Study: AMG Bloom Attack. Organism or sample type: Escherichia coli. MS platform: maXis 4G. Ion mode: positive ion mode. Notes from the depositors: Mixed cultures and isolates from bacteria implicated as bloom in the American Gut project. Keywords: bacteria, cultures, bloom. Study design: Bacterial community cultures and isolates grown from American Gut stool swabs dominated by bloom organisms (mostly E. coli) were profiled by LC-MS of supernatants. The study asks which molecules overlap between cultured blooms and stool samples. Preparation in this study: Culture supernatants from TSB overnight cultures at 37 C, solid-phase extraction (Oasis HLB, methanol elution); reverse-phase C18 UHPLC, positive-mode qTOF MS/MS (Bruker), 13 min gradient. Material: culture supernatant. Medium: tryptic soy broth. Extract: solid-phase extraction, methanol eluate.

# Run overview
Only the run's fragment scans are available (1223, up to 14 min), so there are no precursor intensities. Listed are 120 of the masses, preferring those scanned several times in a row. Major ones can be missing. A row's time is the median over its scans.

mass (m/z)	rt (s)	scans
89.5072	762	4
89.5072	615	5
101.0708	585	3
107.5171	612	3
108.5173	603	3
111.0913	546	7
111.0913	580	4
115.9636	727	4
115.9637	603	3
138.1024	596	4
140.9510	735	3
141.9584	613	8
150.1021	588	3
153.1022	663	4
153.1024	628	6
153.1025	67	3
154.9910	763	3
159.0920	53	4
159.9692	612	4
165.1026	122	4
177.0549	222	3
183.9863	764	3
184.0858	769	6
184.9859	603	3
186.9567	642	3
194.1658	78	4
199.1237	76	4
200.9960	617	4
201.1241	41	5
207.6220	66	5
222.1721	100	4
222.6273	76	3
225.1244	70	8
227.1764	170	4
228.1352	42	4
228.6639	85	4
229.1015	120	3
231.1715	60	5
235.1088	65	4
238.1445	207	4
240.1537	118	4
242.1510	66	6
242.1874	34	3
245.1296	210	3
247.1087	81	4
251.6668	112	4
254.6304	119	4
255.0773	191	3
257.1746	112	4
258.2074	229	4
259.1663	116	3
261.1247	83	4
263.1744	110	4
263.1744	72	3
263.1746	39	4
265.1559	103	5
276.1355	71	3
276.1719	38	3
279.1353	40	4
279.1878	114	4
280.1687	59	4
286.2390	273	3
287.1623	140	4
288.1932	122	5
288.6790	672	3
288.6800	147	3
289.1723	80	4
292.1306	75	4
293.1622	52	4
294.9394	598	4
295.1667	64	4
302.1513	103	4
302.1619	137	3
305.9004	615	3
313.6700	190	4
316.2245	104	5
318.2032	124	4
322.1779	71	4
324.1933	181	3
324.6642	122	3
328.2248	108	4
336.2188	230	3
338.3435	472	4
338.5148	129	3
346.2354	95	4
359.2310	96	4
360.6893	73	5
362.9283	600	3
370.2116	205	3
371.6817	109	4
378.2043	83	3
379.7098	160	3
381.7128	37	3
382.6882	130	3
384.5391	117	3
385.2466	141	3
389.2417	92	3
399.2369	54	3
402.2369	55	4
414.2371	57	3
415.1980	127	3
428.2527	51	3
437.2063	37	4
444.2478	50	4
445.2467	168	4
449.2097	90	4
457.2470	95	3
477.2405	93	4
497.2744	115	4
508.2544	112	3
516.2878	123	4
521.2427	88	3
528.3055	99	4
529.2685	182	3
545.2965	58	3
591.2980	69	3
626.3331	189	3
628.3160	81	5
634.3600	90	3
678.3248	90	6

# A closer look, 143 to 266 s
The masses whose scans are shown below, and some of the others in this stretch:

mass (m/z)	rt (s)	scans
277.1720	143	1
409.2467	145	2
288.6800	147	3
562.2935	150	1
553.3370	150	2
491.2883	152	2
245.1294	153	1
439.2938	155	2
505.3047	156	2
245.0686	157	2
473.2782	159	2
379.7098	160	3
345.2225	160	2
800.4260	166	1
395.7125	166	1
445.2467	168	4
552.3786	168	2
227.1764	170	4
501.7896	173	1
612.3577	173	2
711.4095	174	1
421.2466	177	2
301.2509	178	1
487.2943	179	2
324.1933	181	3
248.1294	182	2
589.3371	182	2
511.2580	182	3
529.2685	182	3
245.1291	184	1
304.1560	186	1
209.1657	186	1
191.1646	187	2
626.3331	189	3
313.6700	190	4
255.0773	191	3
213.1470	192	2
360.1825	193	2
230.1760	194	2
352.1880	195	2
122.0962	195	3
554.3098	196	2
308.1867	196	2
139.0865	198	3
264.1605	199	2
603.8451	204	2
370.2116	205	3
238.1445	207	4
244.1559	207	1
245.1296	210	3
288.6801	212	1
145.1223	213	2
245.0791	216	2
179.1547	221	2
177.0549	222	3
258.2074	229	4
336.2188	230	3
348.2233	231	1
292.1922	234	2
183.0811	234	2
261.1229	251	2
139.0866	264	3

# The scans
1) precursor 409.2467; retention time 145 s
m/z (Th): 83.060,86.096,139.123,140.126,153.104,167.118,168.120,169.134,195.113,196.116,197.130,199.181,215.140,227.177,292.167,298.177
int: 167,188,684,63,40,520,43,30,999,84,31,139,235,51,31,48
Ion C20H33N4O5+, likely [M+H]+ of C20H32N4O5; structure open. Estimated probability 0.98. Likely class: Carboxylic acids and derivatives.
Ranked candidates for C20H32N4O5 [M+H]+: 0.07 CC(C)C(NC(=O)C1CCCN1C(=O)C1CCCN1C(=O)C1CCCN1)C(=O)O (in silico) | 0.05 CC(C)C(NC(=O)C1CCCN1C(=O)C1CCCN1)C(=O)N1CCCC1C(=O)O (in silico) | 0.88 not listed
Fragment ions: 83.060 C4H7N2+ | 86.096 C5H12N+ | 139.123 C8H15N2+ | 167.118 C9H15N2O+ | 195.113 C10H15N2O2+ | 199.181 C11H23N2O+ | 215.140 C10H19N2O3+ | 227.177 C12H23N2O2+

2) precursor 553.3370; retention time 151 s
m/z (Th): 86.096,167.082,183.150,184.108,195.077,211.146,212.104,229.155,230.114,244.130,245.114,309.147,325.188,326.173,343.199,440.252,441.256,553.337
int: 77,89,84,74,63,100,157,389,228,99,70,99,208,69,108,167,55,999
Ion C26H45N6O7+, likely [M+H]+ of C26H44N6O7; structure open. Estimated probability 0.94.
Fragment ions: 86.096 C5H12N+ | 167.082 C8H11N2O2+ | 183.150 C10H19N2O+ | 184.108 C8H14N3O2+ | 195.077 C9H11N2O3+ | 211.146 C11H19N2O2+ | 212.104 C9H14N3O3+ | 229.155 C11H21N2O3+ | 230.114 C9H16N3O4+ | 244.130 C10H18N3O4+ | 309.147 C15H21N2O5+ | 325.188 C15H25N4O4+ | 326.173 C15H24N3O5+ | 553.337 C26H45N6O7+ (precursor)

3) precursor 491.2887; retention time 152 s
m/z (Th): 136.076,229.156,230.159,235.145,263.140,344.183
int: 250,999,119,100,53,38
Ion C25H39N4O6+, likely [M+H]+ of C25H38N4O6; structure open. Estimated probability 0.98. Likely class: Carboxylic acids and derivatives.
Ranked candidates for C25H38N4O6 [M+H]+: 0.46 tyrosyl-l-valyl-l-prolyl-l-leucine, CC(C)CC(NC(=O)C1CCCN1C(=O)C(NC(=O)C(N)Cc1ccc(O)cc1)C(C)C)C(=O)O | 0.09 CCC(C)C(NC(=O)C1CCCN1C(=O)C(NC(=O)C(N)Cc1ccc(O)cc1)C(C)C)C(=O)O (in silico) | 0.45 not listed
Fragment ions: 136.076 C8H10NO+ | 229.156 C11H21N2O3+ | 235.145 C13H19N2O2+ | 263.140 C14H19N2O3+

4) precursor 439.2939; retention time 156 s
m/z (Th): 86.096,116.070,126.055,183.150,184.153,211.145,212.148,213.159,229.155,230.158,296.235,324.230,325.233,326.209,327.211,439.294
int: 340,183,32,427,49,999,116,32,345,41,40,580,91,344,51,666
Ion C22H39N4O5+, likely [M+H]+ of C22H38N4O5; structure open. Estimated probability 0.98. Likely class: Polypeptides.
Ranked candidates for C22H38N4O5 [M+H]+: 0.07 CC(C)CC(N)C(=O)N1CCCC1C(=O)NC(CC(C)C)C(=O)N1CCCC1C(=O)O (in silico) | 0.04 CCC(C)C(N)C(=O)N1CCCC1C(=O)NC(CC(C)C)C(=O)N1CCCC1C(=O)O (in silico) | 0.03 CCC(C)C(NC(=O)C1CCCN1C(=O)C(N)CC(C)C)C(=O)N1CCCC1C(=O)O (in silico) | 0.86 not listed
Fragment ions: 86.096 C5H12N+ | 116.070 C5H10NO2+ | 183.150 C10H19N2O+ | 211.145 C11H19N2O2+ | 229.155 C11H21N2O3+ | 324.230 C17H30N3O3+ | 439.294 C22H39N4O5+ (precursor)

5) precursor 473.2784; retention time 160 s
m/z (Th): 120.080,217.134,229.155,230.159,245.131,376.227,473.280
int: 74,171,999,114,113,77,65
Ion C25H37N4O5+, likely [M+H]+ of C25H36N4O5; structure open. Estimated probability 1.00. Likely class: Polypeptides.
Ranked candidates for C25H36N4O5 [M+H]+: 0.19 CCC(C)C(NC(=O)C1CCCN1C(=O)C(Cc1ccccc1)NC(=O)C1CCCN1)C(=O)O (in silico) | 0.03 CC(C)CC(NC(=O)C1CCCN1C(=O)C(Cc1ccccc1)NC(=O)C1CCCN1)C(=O)O (in silico) | 0.78 not listed
Fragment ions: 120.080 C8H10N+ | 217.134 C13H17N2O+ | 229.155 C11H21N2O3+ | 473.280 C25H37N4O5+ (precursor)

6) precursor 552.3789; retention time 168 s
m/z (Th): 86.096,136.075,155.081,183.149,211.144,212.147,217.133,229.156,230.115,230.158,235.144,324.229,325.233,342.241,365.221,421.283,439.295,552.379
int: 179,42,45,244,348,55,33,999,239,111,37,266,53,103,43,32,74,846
Ion C28H50N5O6+, likely [M+H]+ of C28H49N5O6; structure open. Estimated probability 0.96.
Ranked candidates for C28H49N5O6 [M+H]+: 0.33 CC(C)CC(N)C(=O)N1CCCC1C(=O)NC(CC(C)C)C(=O)N1CCCC1C(=O)NC(CC(C)C)C(=O)O | 0.10 CCC(C)C(N)C(=O)N1CCCC1C(=O)NC(C(=O)N1CCCC1C(=O)NC(C(=O)O)C(C)CC)C(C)CC (in silico) | 0.57 not listed
Fragment ions: 86.096 C5H12N+ | 136.075 C8H10NO+ | 155.081 C7H11N2O2+ | 183.149 C10H19N2O+ | 211.144 C11H19N2O2+ | 229.156 C11H21N2O3+ | 324.229 C17H30N3O3+ | 365.221 C18H29N4O4+ | 552.379 C28H50N5O6+ (precursor)

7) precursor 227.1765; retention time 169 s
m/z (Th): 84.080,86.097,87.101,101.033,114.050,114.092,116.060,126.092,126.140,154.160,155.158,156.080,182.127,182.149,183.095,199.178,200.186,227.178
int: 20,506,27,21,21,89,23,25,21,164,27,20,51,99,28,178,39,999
Ion C12H23N2O2+, likely [M+H]+ of C12H22N2O2; structure open. Estimated probability 0.96. Likely class: Carboxylic acids and derivatives.
Ranked candidates for C12H22N2O2 [M+H]+: 0.51 Cyclo(L-leucyl-leucyl), CC(C)CC1NC(=O)C(CC(C)C)NC1=O | 0.04 Cyclo-(Leu-Ile), CCC(C)C1N=C(O)C(CC(C)C)N=C1O | 0.45 not listed
Fragment ions: 86.097 C5H12N+ | 101.033 C3H5N2O2+ | 114.092 C6H12NO+ | 126.092 C7H12NO+ | 154.160 C10H20N+ (loss of C2H3NO2) | 227.178 C12H23N2O2+ (precursor)

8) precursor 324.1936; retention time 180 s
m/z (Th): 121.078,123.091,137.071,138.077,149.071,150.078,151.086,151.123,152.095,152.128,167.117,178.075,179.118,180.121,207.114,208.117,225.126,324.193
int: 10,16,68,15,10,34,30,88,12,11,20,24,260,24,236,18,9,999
Ion C16H26N3O4+, likely [M+H]+ of C16H25N3O4; structure open. Estimated probability 0.99. Likely class: Carboxylic acids and derivatives.
Fragment ions: 123.091 C7H11N2+ | 137.071 C7H9N2O+ | 151.086 C8H11N2O+ | 151.123 C9H15N2+ | 167.117 C9H15N2O+ | 179.118 C10H15N2O+ | 207.114 C11H15N2O2+ | 324.193 C16H26N3O4+ (precursor)

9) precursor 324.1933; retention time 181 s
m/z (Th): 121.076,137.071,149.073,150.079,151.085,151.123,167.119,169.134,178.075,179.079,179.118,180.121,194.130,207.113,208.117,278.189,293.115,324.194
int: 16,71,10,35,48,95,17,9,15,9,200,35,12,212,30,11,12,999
Ion C16H26N3O4+, likely [M+H]+ of C16H25N3O4; structure open. Estimated probability 0.98. Likely class: Carboxylic acids and derivatives.
Fragment ions: 121.076 C7H9N2+ | 137.071 C7H9N2O+ | 151.085 C8H11N2O+ | 151.123 C9H15N2+ | 167.119 C9H15N2O+ | 169.134 C9H17N2O+ | 179.118 C10H15N2O+ | 194.130 C10H16N3O+ | 207.113 C11H15N2O2+ | 278.189 C15H24N3O2+ (loss of CH2O2) | 324.194 C16H26N3O4+ (precursor)

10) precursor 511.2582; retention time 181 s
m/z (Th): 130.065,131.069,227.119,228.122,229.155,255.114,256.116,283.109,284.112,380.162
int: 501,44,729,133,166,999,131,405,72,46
Ion C27H35N4O6+, likely [M+H]+ of C27H34N4O6; structure open. Estimated probability 0.96.
Fragment ions: 130.065 C9H8N+ | 227.119 C14H15N2O+ | 229.155 C11H21N2O3+ | 255.114 C15H15N2O2+ | 283.109 C16H15N2O3+

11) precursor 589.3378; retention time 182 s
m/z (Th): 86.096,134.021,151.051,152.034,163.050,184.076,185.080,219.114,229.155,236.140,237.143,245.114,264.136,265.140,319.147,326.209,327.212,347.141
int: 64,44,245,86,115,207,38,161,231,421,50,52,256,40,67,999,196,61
Ion C29H45N6O7+, likely [M+H]+ of C29H44N6O7; structure open. Estimated probability 0.94.
Fragment ions: 86.096 C5H12N+ | 151.051 C7H7N2O2+ | 152.034 C7H6NO3+ | 163.050 C8H7N2O2+ | 184.076 C12H10NO+ | 219.114 C12H15N2O2+ | 229.155 C11H21N2O3+ | 236.140 C12H18N3O2+

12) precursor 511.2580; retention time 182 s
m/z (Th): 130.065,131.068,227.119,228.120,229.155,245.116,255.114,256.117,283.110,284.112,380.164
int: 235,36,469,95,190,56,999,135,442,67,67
Ion C27H35N4O6+, likely [M+H]+ of C27H34N4O6; structure open. Estimated probability 0.96.
Fragment ions: 130.065 C9H8N+ | 227.119 C14H15N2O+ | 229.155 C11H21N2O3+ | 255.114 C15H15N2O2+ | 283.110 C16H15N2O3+

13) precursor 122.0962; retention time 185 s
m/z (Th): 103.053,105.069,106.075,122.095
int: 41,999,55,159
Composition C8H12N+; not identified further. Estimated probability 0.92.
Fragment ions: 105.069 C8H9+ (loss of NH3)

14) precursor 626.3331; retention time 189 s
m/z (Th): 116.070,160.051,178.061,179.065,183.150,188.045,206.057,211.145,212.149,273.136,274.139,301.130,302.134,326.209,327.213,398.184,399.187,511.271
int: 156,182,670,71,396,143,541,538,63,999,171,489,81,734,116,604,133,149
Ion C31H44N7O7+, likely [M+H]+ of C31H43N7O7; structure open. Estimated probability 0.96. Likely class: Carboxylic acids and derivatives.
Fragment ions: 116.070 C5H10NO2+ | 160.051 C8H6N3O+ | 178.061 C8H8N3O2+ | 183.150 C10H19N2O+ | 188.045 C9H6N3O2+ | 206.057 C9H8N3O3+ | 211.145 C11H19N2O2+ | 398.184 C20H24N5O4+

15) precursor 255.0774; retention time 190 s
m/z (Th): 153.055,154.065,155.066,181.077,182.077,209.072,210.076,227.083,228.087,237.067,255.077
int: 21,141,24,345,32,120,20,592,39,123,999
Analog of 11-Hydroxycanthin-6-one (O=c1cccc2c1c1cc[nH]c3ccc(=O)n2c31); mass difference +18.0106, +H2O. (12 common, 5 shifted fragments) That gives C14H11N2O3+. Treat the relationship as a lead only.
Fragment ions: 154.065 C11H8N+ | 181.077 C12H9N2+ (loss of C2H2O3) | 209.072 C13H9N2O+ (loss of CH2O2) | 227.083 C13H11N2O2+ (loss of CO) | 237.067 C14H9N2O2+ (loss of H2O) | 255.077 C14H11N2O3+ (precursor)

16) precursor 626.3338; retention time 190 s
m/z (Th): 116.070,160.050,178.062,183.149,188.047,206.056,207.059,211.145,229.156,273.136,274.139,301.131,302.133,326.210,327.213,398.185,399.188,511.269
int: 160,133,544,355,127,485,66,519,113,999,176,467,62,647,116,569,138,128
Ion C31H44N7O7+, likely [M+H]+ of C31H43N7O7; structure open. Estimated probability 0.96. Likely class: Carboxylic acids and derivatives.
Fragment ions: 116.070 C5H10NO2+ | 160.050 C8H6N3O+ | 178.062 C8H8N3O2+ | 183.149 C10H19N2O+ | 206.056 C9H8N3O3+ | 211.145 C11H19N2O2+ | 229.156 C11H21N2O3+ | 398.185 C20H24N5O4+

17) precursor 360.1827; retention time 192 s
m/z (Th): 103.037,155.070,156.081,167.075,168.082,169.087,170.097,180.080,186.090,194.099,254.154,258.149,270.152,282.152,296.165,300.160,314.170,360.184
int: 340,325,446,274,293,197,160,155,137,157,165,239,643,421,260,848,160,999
Ion C20H26NO5+, likely [M+H]+ of C20H25NO5; structure open. Estimated probability 0.95.
Fragment ions: 103.037 C4H7O3+ | 155.070 C8H11O3+ | 156.081 C11H10N+ | 168.082 C12H10N+ | 169.087 C9H13O3+ | 170.097 C12H12N+ | 180.080 C13H10N+ | 186.090 C12H12NO+ | 254.154 C17H20NO+ | 258.149 C16H20NO2+ | 270.152 C17H20NO2+ (loss of C3H6O3) | 296.165 C19H22NO2+ (loss of CH2O2 + H2O) | 300.160 C18H22NO3+ (loss of C2H4O2) | 360.184 C20H26NO5+ (precursor)

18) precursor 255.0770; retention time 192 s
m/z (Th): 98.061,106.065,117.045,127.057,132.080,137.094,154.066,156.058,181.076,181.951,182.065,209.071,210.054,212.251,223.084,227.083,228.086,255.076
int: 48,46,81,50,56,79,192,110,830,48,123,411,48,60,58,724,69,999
Composition C14H11N2O3+; not identified further. Estimated probability 1.00.
Fragment ions: 117.045 C7H5N2+ | 154.066 C11H8N+ | 181.076 C12H9N2+ (loss of C2H2O3) | 209.071 C13H9N2O+ (loss of CH2O2) | 210.054 C13H8NO2+ (loss of CH3NO) | 227.083 C13H11N2O2+ (loss of CO) | 255.076 C14H11N2O3+ (precursor)

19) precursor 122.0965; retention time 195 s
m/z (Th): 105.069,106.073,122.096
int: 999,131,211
Composition C8H12N+; not identified further. Estimated probability 1.00. Likely class: Benzene and substituted derivatives.
Fragment ions: 105.069 C8H9+ (loss of NH3) | 122.096 C8H12N+ (precursor)

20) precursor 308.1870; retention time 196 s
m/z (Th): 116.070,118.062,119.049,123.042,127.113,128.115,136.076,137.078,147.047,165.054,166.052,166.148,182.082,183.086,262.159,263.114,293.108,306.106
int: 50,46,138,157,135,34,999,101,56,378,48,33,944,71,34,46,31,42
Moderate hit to Tyr-C8:0, CCCCCCCC(=O)NC(Cc1ccc(O)cc1)C(=O)O; C17H25NO4 as [M+H]+. The formula is firmer than the structure. Belongs to Organic acids and derivatives > Carboxylic acids and derivatives.
Fragment ions: 119.049 C8H7O+ | 127.113 C8H15O+ | 136.076 C8H10NO+ | 165.054 C9H9O3+ | 182.082 C9H12NO3+

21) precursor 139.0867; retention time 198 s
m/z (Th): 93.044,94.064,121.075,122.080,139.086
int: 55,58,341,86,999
Ion C7H11N2O+, likely [M+H]+ of C7H10N2O; structure open. Estimated probability 0.92.
Ranked candidates for C7H10N2O [M+H]+: 0.15 2-(2-amino-3-pyridinyl)ethanol, Nc1ncccc1CCO | 0.07 N-(4-methyl-3-methylidene-4H-pyridin-2-yl)hydroxylamine, C=C1C(NO)=NC=CC1C | 0.78 not listed
Fragment ions: 93.044 C5H5N2+ (loss of C2H6O) | 94.064 C6H8N+ (loss of CH3NO) | 121.075 C7H9N2+ (loss of H2O) | 139.086 C7H11N2O+ (precursor)

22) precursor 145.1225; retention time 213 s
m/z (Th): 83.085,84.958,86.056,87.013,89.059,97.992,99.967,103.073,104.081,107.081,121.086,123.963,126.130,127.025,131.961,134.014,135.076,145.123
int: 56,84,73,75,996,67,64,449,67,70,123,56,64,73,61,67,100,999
Ion C8H17O2+, likely [M+H]+ of C8H16O2; structure open. Estimated probability 0.92.
Ranked candidates for C8H16O2 [M+H]+: 0.38 octanoate, CCCCCCCC(=O)O | 0.09 Methyl heptanoate, CCCCCCC(=O)OC | 0.53 not listed
Fragment ions: 83.085 C6H11+ (loss of C2H6O2) | 145.123 C8H17O2+ (precursor)

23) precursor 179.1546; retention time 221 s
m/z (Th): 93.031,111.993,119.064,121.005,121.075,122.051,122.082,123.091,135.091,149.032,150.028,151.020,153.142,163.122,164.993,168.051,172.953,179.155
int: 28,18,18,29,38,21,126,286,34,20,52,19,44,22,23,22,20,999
Ion C11H19N2+, likely [M+H]+ of C11H18N2; structure open. Estimated probability 0.98.
Ranked candidates for C11H18N2 [M+H]+: 0.17 Cc1cnc(C)c(CCC(C)C)n1 | 0.07 2,3-dimethyl-5-(2-methylbutyl)pyrazine, CCC(C)Cc1cnc(C)c(C)n1 | 0.05 5-Isopentyl-2,3-dimethylpyrazine, Cc1ncc(CCC(C)C)nc1C | 0.71 not listed
Fragment ions: 121.075 C7H9N2+ (loss of C4H10) | 123.091 C7H11N2+ (loss of C4H8) | 135.091 C8H11N2+ (loss of C3H8) | 163.122 C10H15N2+ (loss of CH4) | 179.155 C11H19N2+ (precursor)

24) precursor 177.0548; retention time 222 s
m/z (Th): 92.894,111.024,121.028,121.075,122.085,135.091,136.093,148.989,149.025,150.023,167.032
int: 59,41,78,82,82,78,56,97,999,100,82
Composition C10H9O3+; not identified further. Estimated probability 1.00.
Ranked candidates for C10H10O4 [M+H-H2O]+: 0.35 Monoethyl phthalate, CCOC(=O)c1ccccc1C(=O)O | 0.65 not listed
Fragment ions: 121.028 C7H5O2+ (loss of C3H4O) | 149.025 C8H5O3+ (loss of C2H4)

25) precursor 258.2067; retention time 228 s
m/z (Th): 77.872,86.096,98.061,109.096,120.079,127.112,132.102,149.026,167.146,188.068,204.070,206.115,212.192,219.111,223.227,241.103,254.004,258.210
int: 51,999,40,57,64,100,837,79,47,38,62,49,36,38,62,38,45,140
Ion C14H28NO3+, likely [M+H]+ of C14H27NO3; structure open. Estimated probability 0.95. Likely class: Carboxylic acids and derivatives.
Ranked candidates for C14H27NO3 [M+H]+: 0.14 Leu-C8:0, CCCCCCCC(=O)NC(CC(C)C)C(=O)O | 0.06 3-methyl-2-(octanoylamino)pentanoic acid, CCCCCCCC(=O)NC(C(=O)O)C(C)CC (in silico) | 0.80 not listed
Fragment ions: 86.096 C5H12N+ | 127.112 C8H15O+ | 132.102 C6H14NO2+

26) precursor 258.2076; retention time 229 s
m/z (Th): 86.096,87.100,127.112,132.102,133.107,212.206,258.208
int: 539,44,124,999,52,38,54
Ion C14H28NO3+, likely [M+H]+ of C14H27NO3; structure open. Estimated probability 1.00. Likely class: Carboxylic acids and derivatives.
Ranked candidates for C14H27NO3 [M+H]+: 0.14 Leu-C8:0, CCCCCCCC(=O)NC(CC(C)C)C(=O)O | 0.06 3-methyl-2-(octanoylamino)pentanoic acid, CCCCCCCC(=O)NC(C(=O)O)C(C)CC (in silico) | 0.80 not listed
Fragment ions: 86.096 C5H12N+ | 127.112 C8H15O+ | 132.102 C6H14NO2+ | 258.208 C14H28NO3+ (precursor)

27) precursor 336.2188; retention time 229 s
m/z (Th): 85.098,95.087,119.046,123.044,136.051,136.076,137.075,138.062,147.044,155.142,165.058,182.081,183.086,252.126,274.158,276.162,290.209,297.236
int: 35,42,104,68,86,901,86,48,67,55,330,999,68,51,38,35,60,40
C19H29NO4, [M+H]+: C10:0 N-Acyl Tyrosine or an isomer (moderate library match). CCCCCCCCCC(=O)NC(Cc1ccc(O)cc1)C(=O)O. Belongs to Organic acids and derivatives > Carboxylic acids and derivatives.
Fragment ions: 95.087 C7H11+ | 123.044 C7H7O2+ | 136.076 C8H10NO+ | 147.044 C9H7O2+ | 155.142 C10H19O+ | 182.081 C9H12NO3+ | 290.209 C18H28NO2+ (loss of CH2O2)

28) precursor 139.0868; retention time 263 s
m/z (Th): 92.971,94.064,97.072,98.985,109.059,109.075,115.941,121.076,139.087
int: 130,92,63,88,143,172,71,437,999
Ion C7H11N2O+, likely [M+H]+ of C7H10N2O; structure open. Estimated probability 0.94.
Ranked candidates for C7H10N2O [M+H]+: 0.20 3-(2-methyl-1H-imidazol-5-yl)prop-2-en-1-ol, Cc1ncc(C=CCO)[nH]1 | 0.11 (3,4-diaminophenyl)methanol, Nc1ccc(CO)cc1N | 0.09 (4-amino-5-methyl-3-pyridinyl)methanol, Cc1cncc(CO)c1N | 0.60 not listed
Fragment ions: 94.064 C6H8N+ (loss of CH3NO) | 109.075 C6H9N2+ (loss of CH2O) | 121.076 C7H9N2+ (loss of H2O) | 139.087 C7H11N2O+ (precursor)

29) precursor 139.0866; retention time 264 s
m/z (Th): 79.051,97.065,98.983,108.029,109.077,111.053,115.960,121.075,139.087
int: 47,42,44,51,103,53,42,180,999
Ion C7H11N2O+, likely [M+H]+ of C7H10N2O; structure open. Estimated probability 0.92.
Ranked candidates for C7H10N2O [M+H]+: 0.14 (N-aminoanilino)methanol, NN(CO)c1ccccc1 | 0.07 1-hydroxy-3,4-dimethylpyridin-2-imine, Cc1ccn(O)c(=N)c1C | 0.07 3-(2-methyl-1H-imidazol-5-yl)prop-2-en-1-ol, Cc1ncc(C=CCO)[nH]1 | 0.72 not listed
Fragment ions: 97.065 C6H9O+ (loss of CH2N2) | 109.077 C6H9N2+ (loss of CH2O) | 121.075 C7H9N2+ (loss of H2O) | 139.087 C7H11N2O+ (precursor)

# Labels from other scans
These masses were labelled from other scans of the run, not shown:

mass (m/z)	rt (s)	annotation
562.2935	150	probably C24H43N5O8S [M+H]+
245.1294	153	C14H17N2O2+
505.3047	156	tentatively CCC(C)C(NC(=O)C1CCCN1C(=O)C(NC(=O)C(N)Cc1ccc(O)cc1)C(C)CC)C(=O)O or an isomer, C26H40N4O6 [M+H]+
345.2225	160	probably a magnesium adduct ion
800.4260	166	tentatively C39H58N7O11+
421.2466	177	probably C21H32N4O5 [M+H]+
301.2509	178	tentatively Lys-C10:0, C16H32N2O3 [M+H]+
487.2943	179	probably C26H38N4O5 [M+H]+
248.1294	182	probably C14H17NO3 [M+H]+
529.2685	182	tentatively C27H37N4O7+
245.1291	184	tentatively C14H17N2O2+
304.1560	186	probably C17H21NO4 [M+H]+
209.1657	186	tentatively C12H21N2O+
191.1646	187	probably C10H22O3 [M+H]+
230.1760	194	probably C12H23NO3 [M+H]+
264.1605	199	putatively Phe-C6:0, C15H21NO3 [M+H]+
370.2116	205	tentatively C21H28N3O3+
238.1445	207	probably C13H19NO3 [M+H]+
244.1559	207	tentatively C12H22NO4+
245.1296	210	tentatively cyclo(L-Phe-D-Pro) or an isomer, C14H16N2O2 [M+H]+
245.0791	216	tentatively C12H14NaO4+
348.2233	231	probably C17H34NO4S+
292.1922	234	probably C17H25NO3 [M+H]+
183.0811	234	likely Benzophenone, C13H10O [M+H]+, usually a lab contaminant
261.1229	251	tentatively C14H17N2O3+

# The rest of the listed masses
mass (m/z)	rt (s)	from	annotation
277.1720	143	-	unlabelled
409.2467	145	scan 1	probably C20H32N4O5 [M+H]+
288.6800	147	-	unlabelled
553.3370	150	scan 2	probably C26H44N6O7 [M+H]+
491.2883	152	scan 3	probably C25H38N4O6 [M+H]+
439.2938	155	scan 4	probably C22H38N4O5 [M+H]+
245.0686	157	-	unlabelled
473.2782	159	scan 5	probably C25H36N4O5 [M+H]+
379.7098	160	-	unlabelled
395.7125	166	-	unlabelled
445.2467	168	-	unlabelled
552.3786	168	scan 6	probably C28H49N5O6 [M+H]+
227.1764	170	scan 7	probably C12H22N2O2 [M+H]+
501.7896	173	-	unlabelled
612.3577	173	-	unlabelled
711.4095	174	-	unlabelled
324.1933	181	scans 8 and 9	probably C16H25N3O4 [M+H]+
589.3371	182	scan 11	probably C29H44N6O7 [M+H]+
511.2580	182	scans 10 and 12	probably C27H34N4O6 [M+H]+
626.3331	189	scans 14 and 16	probably C31H43N7O7 [M+H]+
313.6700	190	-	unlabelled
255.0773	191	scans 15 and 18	C14H11N2O3+
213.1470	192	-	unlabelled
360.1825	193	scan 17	probably C20H25NO5 [M+H]+
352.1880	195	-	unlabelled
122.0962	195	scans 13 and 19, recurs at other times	C8H12N+ (perhaps background, or a peak's tail)
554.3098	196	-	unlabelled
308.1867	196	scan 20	tentatively Tyr-C8:0 or an isomer, C17H25NO4 [M+H]+
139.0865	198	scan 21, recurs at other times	probably C7H10N2O [M+H]+ (perhaps background, or a peak's tail)
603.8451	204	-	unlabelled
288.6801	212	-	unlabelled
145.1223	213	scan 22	probably C8H16O2 [M+H]+
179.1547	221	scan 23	probably C11H18N2 [M+H]+
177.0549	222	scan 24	C10H9O3+
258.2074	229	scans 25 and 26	probably C14H27NO3 [M+H]+
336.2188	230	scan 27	tentatively C10:0 N-Acyl Tyrosine or an isomer, C19H29NO4 [M+H]+
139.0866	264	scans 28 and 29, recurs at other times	probably C7H10N2O [M+H]+ (perhaps background, or a peak's tail)